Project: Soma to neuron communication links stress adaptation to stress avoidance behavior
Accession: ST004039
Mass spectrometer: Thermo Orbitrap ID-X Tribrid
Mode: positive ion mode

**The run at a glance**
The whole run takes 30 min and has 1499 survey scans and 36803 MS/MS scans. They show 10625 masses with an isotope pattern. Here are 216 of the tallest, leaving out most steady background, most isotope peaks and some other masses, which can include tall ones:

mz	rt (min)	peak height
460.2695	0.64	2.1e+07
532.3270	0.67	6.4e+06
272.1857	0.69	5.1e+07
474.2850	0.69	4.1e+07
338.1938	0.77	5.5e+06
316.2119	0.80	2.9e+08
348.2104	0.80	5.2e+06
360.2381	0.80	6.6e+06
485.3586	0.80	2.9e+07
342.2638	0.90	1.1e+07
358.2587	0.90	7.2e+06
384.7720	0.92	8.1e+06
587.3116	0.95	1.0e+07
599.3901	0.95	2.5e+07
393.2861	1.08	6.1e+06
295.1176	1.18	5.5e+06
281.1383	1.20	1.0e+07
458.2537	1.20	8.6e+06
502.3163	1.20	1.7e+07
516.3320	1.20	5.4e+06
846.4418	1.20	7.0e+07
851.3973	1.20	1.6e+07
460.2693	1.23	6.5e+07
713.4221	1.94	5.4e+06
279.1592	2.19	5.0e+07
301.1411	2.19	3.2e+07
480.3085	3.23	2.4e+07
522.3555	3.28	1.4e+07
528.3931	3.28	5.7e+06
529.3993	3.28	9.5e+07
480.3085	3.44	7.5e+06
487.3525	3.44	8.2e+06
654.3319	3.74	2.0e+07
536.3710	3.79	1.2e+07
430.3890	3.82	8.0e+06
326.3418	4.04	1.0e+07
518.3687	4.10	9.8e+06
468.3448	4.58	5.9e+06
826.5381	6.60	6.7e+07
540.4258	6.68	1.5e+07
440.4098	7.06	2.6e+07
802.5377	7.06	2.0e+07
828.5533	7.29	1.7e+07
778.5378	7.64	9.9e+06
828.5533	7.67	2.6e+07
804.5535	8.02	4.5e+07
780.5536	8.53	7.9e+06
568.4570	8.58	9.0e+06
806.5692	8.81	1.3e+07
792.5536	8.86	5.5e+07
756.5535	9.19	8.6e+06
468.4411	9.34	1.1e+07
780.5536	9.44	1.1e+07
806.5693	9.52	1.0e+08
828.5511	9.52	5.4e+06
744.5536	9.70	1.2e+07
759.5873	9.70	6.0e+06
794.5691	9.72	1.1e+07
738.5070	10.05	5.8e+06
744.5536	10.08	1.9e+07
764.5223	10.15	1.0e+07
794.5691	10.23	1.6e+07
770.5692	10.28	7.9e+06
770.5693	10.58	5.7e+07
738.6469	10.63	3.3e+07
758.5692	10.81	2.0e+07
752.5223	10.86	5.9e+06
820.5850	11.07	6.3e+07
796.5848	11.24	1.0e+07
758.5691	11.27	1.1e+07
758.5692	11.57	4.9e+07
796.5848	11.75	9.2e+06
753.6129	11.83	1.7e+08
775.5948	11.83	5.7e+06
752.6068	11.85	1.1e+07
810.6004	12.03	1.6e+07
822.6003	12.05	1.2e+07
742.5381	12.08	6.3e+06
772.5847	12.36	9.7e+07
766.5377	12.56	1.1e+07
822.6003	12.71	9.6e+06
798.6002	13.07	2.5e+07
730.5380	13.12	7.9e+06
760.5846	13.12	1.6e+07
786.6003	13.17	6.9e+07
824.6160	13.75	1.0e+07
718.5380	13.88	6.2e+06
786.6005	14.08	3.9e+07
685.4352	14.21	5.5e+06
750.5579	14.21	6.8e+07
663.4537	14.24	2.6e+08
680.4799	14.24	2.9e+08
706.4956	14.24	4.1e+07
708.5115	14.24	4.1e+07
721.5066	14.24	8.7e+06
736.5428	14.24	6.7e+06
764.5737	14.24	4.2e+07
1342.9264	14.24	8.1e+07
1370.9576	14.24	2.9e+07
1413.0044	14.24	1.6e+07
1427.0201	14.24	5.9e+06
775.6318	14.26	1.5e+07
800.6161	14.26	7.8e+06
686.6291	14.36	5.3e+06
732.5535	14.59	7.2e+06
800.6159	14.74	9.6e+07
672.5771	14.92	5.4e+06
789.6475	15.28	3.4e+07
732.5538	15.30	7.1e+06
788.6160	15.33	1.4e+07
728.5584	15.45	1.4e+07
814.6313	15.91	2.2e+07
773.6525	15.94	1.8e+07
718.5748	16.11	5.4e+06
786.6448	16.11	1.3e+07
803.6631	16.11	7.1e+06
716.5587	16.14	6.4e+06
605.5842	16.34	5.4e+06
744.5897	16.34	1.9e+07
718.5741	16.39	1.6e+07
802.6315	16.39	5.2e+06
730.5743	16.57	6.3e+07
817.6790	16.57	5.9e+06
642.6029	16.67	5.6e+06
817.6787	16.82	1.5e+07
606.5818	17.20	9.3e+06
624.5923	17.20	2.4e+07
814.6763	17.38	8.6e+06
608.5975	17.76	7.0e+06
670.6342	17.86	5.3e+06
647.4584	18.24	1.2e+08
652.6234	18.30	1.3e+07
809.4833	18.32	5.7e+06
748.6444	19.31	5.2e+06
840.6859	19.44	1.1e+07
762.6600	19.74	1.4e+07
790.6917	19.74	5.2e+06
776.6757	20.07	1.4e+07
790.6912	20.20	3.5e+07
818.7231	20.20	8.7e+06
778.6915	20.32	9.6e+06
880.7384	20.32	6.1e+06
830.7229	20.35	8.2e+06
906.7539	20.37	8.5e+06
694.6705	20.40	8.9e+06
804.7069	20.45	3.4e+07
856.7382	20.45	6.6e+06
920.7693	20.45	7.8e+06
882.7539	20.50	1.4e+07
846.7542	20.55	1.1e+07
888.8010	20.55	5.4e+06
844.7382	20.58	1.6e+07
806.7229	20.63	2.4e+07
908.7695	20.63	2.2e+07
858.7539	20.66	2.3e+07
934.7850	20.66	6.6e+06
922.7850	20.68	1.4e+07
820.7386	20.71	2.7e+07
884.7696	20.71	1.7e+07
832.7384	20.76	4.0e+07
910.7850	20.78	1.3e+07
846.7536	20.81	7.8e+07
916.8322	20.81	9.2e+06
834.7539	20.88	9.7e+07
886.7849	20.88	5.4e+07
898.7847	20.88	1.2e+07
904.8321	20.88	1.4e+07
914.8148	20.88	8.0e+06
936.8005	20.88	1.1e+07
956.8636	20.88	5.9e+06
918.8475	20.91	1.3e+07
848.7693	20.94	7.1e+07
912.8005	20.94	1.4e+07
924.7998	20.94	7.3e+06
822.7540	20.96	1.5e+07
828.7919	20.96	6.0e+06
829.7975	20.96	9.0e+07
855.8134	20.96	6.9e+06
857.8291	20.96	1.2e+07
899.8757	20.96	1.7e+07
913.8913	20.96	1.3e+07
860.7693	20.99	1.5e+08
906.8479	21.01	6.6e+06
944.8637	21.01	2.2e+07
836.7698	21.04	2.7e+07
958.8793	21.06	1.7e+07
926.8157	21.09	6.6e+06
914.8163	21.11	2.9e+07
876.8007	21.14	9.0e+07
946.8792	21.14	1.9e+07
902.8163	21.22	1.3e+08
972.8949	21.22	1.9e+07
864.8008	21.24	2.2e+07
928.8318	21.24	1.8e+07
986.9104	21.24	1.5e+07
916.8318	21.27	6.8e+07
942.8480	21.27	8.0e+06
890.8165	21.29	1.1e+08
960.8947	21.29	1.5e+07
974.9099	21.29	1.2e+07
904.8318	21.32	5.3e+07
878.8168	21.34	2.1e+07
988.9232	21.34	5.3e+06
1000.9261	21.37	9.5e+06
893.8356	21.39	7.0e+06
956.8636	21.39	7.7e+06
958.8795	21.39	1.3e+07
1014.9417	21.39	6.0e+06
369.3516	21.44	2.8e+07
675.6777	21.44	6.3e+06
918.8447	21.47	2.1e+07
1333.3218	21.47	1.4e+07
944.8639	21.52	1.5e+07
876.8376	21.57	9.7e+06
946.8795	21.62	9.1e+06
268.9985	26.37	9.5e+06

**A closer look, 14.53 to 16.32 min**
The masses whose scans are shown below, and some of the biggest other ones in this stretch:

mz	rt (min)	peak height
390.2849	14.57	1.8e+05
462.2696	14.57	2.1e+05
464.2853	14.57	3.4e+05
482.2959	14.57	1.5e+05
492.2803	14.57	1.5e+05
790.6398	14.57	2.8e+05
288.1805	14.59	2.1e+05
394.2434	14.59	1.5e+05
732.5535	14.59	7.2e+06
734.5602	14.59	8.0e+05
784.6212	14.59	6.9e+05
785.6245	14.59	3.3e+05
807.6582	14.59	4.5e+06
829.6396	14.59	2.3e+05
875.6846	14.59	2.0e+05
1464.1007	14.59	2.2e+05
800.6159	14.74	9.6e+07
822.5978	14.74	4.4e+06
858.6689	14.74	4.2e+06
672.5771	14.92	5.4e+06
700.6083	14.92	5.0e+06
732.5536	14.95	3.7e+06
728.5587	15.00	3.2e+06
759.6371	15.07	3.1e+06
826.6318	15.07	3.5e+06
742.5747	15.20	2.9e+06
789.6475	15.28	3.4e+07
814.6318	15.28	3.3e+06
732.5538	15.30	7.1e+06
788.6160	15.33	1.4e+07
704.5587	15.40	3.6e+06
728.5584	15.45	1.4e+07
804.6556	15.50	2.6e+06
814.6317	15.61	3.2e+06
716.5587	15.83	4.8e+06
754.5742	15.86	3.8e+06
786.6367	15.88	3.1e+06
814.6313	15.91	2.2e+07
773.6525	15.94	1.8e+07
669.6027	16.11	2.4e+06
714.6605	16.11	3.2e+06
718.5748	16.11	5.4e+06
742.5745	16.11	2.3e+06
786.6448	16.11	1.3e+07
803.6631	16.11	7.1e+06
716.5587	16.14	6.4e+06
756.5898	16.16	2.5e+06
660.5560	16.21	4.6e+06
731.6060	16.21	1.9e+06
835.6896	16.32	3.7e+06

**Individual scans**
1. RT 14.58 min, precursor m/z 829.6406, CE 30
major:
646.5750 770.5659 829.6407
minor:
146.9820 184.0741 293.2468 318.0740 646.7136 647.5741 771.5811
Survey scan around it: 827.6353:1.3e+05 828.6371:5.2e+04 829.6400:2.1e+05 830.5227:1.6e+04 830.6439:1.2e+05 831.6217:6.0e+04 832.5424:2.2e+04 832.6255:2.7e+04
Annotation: Composition C44H91N2NaO8P+; not identified further. Class: Sphingolipids.
Peak assignments:
829.6407 C44H91N2NaO8P+ (precursor)
770.5659 C41H82NNaO8P+ (loss of C3H9N)
146.9820 C2H5NaO4P+

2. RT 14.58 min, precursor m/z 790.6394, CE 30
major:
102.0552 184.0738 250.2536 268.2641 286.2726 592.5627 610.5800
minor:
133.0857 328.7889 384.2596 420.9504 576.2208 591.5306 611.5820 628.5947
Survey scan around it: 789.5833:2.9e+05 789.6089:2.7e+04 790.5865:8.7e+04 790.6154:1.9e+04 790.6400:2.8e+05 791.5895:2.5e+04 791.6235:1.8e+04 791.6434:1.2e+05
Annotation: Composition C44H88NO10+; not identified further.

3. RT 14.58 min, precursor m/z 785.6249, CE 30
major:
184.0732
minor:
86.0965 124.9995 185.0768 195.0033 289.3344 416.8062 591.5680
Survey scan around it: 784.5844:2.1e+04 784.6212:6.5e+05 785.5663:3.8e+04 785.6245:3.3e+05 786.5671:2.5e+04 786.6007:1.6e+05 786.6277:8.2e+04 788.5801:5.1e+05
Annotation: Ion formula probably C45H87NO7P+.

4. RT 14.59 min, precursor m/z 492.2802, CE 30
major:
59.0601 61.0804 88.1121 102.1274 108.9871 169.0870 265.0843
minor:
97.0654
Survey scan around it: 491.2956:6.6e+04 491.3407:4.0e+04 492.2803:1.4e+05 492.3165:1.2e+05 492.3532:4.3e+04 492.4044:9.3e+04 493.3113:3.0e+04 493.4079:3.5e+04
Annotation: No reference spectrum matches. No formula scored well. Fragments with one fitting formula: 102.1274 C6H16N+, 88.1121 C5H14N+, 59.0601 C2H7N2+. The spectrum may be mixed.

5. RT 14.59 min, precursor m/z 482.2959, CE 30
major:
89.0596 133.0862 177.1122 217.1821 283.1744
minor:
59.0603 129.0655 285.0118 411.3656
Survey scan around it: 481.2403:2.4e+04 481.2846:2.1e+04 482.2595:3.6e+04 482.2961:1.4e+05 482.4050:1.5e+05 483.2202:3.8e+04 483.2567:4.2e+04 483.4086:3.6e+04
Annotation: Composition C22H44NO10+; not identified further.
Peak assignments:
283.1744 C12H27O7+
217.1821 C15H23N+•
177.1122 C8H17O4+
133.0862 C6H13O3+
89.0596 C4H9O2+

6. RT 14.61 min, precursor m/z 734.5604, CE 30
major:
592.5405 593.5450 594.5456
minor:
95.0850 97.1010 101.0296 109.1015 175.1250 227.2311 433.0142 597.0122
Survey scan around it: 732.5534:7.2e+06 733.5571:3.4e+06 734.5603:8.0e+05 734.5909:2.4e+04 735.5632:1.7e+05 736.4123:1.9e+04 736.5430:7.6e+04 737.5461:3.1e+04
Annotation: A weak lead: PE 35:1, C40H78NO8P, [M+H]+. What was isolated is the M+2 isotope of that ion.

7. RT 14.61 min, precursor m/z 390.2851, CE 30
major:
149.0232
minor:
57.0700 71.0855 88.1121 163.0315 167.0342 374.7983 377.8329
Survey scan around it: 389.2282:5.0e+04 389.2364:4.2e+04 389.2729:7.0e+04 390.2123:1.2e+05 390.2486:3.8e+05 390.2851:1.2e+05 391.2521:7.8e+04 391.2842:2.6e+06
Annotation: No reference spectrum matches. No formula scored well. Fragments with one fitting formula: 88.1121 C5H14N+, 71.0855 C5H11+, 57.0700 C4H9+. The spectrum may be mixed.

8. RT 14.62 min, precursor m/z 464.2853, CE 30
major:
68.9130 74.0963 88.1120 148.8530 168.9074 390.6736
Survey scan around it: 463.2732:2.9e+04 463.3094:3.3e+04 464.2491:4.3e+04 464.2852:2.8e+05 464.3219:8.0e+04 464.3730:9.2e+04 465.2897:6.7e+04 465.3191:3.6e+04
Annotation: Ion formula probably C22H42NO9+. Another ion of the same compound would help confirm this. Some main peaks are unassigned, so the spectrum may be mixed.

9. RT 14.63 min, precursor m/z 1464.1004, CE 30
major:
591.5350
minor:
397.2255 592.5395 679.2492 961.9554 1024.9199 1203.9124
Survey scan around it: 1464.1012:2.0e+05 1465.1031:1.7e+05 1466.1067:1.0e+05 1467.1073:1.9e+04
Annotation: Composition C80H157N2O16P2+; not identified further. Another ion of the same compound would help confirm this. Some main peaks are unassigned, so the spectrum may be mixed.

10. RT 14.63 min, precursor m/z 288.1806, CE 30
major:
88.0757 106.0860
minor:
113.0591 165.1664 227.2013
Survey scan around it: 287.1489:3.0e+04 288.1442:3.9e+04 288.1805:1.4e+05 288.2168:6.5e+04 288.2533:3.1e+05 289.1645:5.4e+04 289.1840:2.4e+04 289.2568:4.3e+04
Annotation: Composition C14H26NO5+; not identified further. This scan alone may not settle the call. The spectrum may be mixed.
Peak assignments:
113.0591 C6H9O2+
106.0860 C4H12NO2+
88.0757 C4H10NO+

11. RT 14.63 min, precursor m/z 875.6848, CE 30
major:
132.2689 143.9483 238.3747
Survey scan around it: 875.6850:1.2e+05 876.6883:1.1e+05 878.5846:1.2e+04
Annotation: Ion formula probably C48H96N2O9P+. This scan alone may not settle the call. Some main peaks are unassigned, so the spectrum may be mixed.

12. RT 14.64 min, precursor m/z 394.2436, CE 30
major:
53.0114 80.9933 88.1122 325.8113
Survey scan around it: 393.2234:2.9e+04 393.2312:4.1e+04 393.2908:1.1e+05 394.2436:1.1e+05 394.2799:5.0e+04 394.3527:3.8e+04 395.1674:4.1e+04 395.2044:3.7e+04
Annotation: Ion formula probably C18H36NO8+. Another ion of the same compound would help confirm this. Some main peaks are unassigned, so the spectrum may be mixed. The spectrum may be mixed.

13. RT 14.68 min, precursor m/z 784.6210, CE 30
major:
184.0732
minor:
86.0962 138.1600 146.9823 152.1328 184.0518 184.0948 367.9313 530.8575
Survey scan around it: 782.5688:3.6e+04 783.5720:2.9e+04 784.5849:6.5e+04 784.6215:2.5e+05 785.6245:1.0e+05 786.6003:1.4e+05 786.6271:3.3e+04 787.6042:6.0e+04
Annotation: Ion C45H87NO7P+, likely [M+H]+ of C45H86NO7P; structure open. Class: Glycerophospholipids.
Peak assignments:
184.0732 C5H15NO4P+
86.0962 C5H12N+

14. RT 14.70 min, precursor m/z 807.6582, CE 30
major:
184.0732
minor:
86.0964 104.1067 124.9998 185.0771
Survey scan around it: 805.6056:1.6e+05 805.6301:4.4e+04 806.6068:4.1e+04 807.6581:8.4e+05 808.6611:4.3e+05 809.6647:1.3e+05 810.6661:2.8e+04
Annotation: Composition C44H92N2O8P+; not identified further. Class: Glycerophospholipids.
Peak assignments:
184.0732 C5H15NO4P+

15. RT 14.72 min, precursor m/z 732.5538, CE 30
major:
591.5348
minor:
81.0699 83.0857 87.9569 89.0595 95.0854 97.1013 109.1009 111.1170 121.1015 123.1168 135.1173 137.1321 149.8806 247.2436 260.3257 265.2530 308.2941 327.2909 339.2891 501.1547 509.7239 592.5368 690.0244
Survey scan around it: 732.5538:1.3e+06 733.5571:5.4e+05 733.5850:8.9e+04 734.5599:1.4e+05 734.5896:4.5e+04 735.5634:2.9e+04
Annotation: PE 35:1, C40H78NO8P, [M+H]+; phosphatidylethanolamine by its class-specific fragments. Only the total of carbons and double bonds is known.
Peak assignments:
591.5348 C38H71O4+
265.2530 C18H33O+
109.1009 C8H13+
97.1013 C7H13+
95.0854 C7H11+
83.0857 C6H11+
81.0699 C6H9+

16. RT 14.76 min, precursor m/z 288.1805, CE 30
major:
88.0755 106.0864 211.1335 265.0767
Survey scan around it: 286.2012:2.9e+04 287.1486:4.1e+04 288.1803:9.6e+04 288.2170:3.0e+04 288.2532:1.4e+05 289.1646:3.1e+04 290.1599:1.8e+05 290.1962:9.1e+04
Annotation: Composition C14H26NO5+; not identified further.
Peak assignments:
211.1335 C12H19O3+ (loss of C2H7NO2)
106.0864 C4H12NO2+
88.0755 C4H10NO+

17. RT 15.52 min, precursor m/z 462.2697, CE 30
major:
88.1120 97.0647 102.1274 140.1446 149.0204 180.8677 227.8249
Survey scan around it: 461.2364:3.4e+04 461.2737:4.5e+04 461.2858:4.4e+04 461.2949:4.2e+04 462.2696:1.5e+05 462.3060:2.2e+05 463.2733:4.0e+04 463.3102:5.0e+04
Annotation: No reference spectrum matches. No formula scored well. Fragments with one fitting formula: 102.1274 C6H16N+, 97.0647 C6H9O+, 88.1120 C5H14N+. The spectrum may be mixed.

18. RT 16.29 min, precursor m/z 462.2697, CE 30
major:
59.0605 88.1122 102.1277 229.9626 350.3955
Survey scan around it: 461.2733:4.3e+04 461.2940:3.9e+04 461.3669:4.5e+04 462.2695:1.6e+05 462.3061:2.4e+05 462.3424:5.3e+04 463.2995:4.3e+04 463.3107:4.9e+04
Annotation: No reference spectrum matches. No formula scored well. Fragments with one fitting formula: 102.1277 C6H16N+, 88.1122 C5H14N+, 59.0605 C2H7N2+. The spectrum may be mixed.

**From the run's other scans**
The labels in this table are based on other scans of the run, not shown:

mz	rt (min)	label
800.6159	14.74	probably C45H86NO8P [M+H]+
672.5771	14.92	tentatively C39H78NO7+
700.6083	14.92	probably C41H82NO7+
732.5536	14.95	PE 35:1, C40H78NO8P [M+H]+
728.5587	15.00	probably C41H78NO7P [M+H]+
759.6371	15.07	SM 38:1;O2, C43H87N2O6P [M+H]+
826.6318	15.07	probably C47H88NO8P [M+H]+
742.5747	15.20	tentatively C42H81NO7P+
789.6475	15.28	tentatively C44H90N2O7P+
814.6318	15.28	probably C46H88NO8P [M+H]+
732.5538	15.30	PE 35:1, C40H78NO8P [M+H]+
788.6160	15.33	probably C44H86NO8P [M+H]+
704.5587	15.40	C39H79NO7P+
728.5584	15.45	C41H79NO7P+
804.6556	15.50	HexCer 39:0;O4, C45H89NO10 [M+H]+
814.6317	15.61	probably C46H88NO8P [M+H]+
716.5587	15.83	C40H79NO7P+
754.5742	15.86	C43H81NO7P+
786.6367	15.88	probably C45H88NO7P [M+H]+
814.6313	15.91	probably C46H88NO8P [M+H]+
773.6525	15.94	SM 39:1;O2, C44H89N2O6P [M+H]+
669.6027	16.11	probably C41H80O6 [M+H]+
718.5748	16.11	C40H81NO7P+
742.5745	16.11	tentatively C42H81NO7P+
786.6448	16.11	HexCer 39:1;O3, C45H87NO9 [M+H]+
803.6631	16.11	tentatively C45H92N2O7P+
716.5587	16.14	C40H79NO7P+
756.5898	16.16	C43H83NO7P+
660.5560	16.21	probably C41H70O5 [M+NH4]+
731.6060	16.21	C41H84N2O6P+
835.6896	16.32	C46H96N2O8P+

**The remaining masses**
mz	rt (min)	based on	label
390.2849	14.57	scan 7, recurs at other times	no label (perhaps background, or a peak's tail)
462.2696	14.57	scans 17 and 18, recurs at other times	no label (perhaps background, or a peak's tail)
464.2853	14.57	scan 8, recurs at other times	tentatively C22H42NO9+ (the spectrum may be mixed) (perhaps background, or a peak's tail)
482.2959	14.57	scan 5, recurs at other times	C22H44NO10+ (perhaps background, or a peak's tail)
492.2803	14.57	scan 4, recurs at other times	no label (perhaps background, or a peak's tail)
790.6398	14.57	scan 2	probably C44H88NO10+
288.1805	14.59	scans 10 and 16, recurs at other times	probably C14H26NO5+ (the spectrum may be mixed) (perhaps background, or a peak's tail)
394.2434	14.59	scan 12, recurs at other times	tentatively C18H36NO8+ (the spectrum may be mixed) (perhaps background, or a peak's tail)
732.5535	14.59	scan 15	PE 35:1, C40H78NO8P [M+H]+
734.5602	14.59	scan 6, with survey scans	probably an isotope peak of 732.5535
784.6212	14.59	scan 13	probably C45H86NO7P [M+H]+
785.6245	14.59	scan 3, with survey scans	probably an isotope peak of 784.6212
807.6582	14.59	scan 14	C44H92N2O8P+
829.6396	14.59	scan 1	C44H91N2NaO8P+
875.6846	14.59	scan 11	tentatively C48H96N2O9P+ (the spectrum may be mixed)
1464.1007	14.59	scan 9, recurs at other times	probably C80H157N2O16P2+ (the spectrum may be mixed) (perhaps background, or a peak's tail)
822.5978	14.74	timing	probably [M+Na]+ of the molecule that gives 800.6159 (C45H86NO8P)
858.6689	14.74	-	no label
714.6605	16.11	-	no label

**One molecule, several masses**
- At 14.74 min, 2 masses probably come from one molecule, C45H86NO8P: 800.6159 [M+H]+ and 822.5978 [M+Na]+.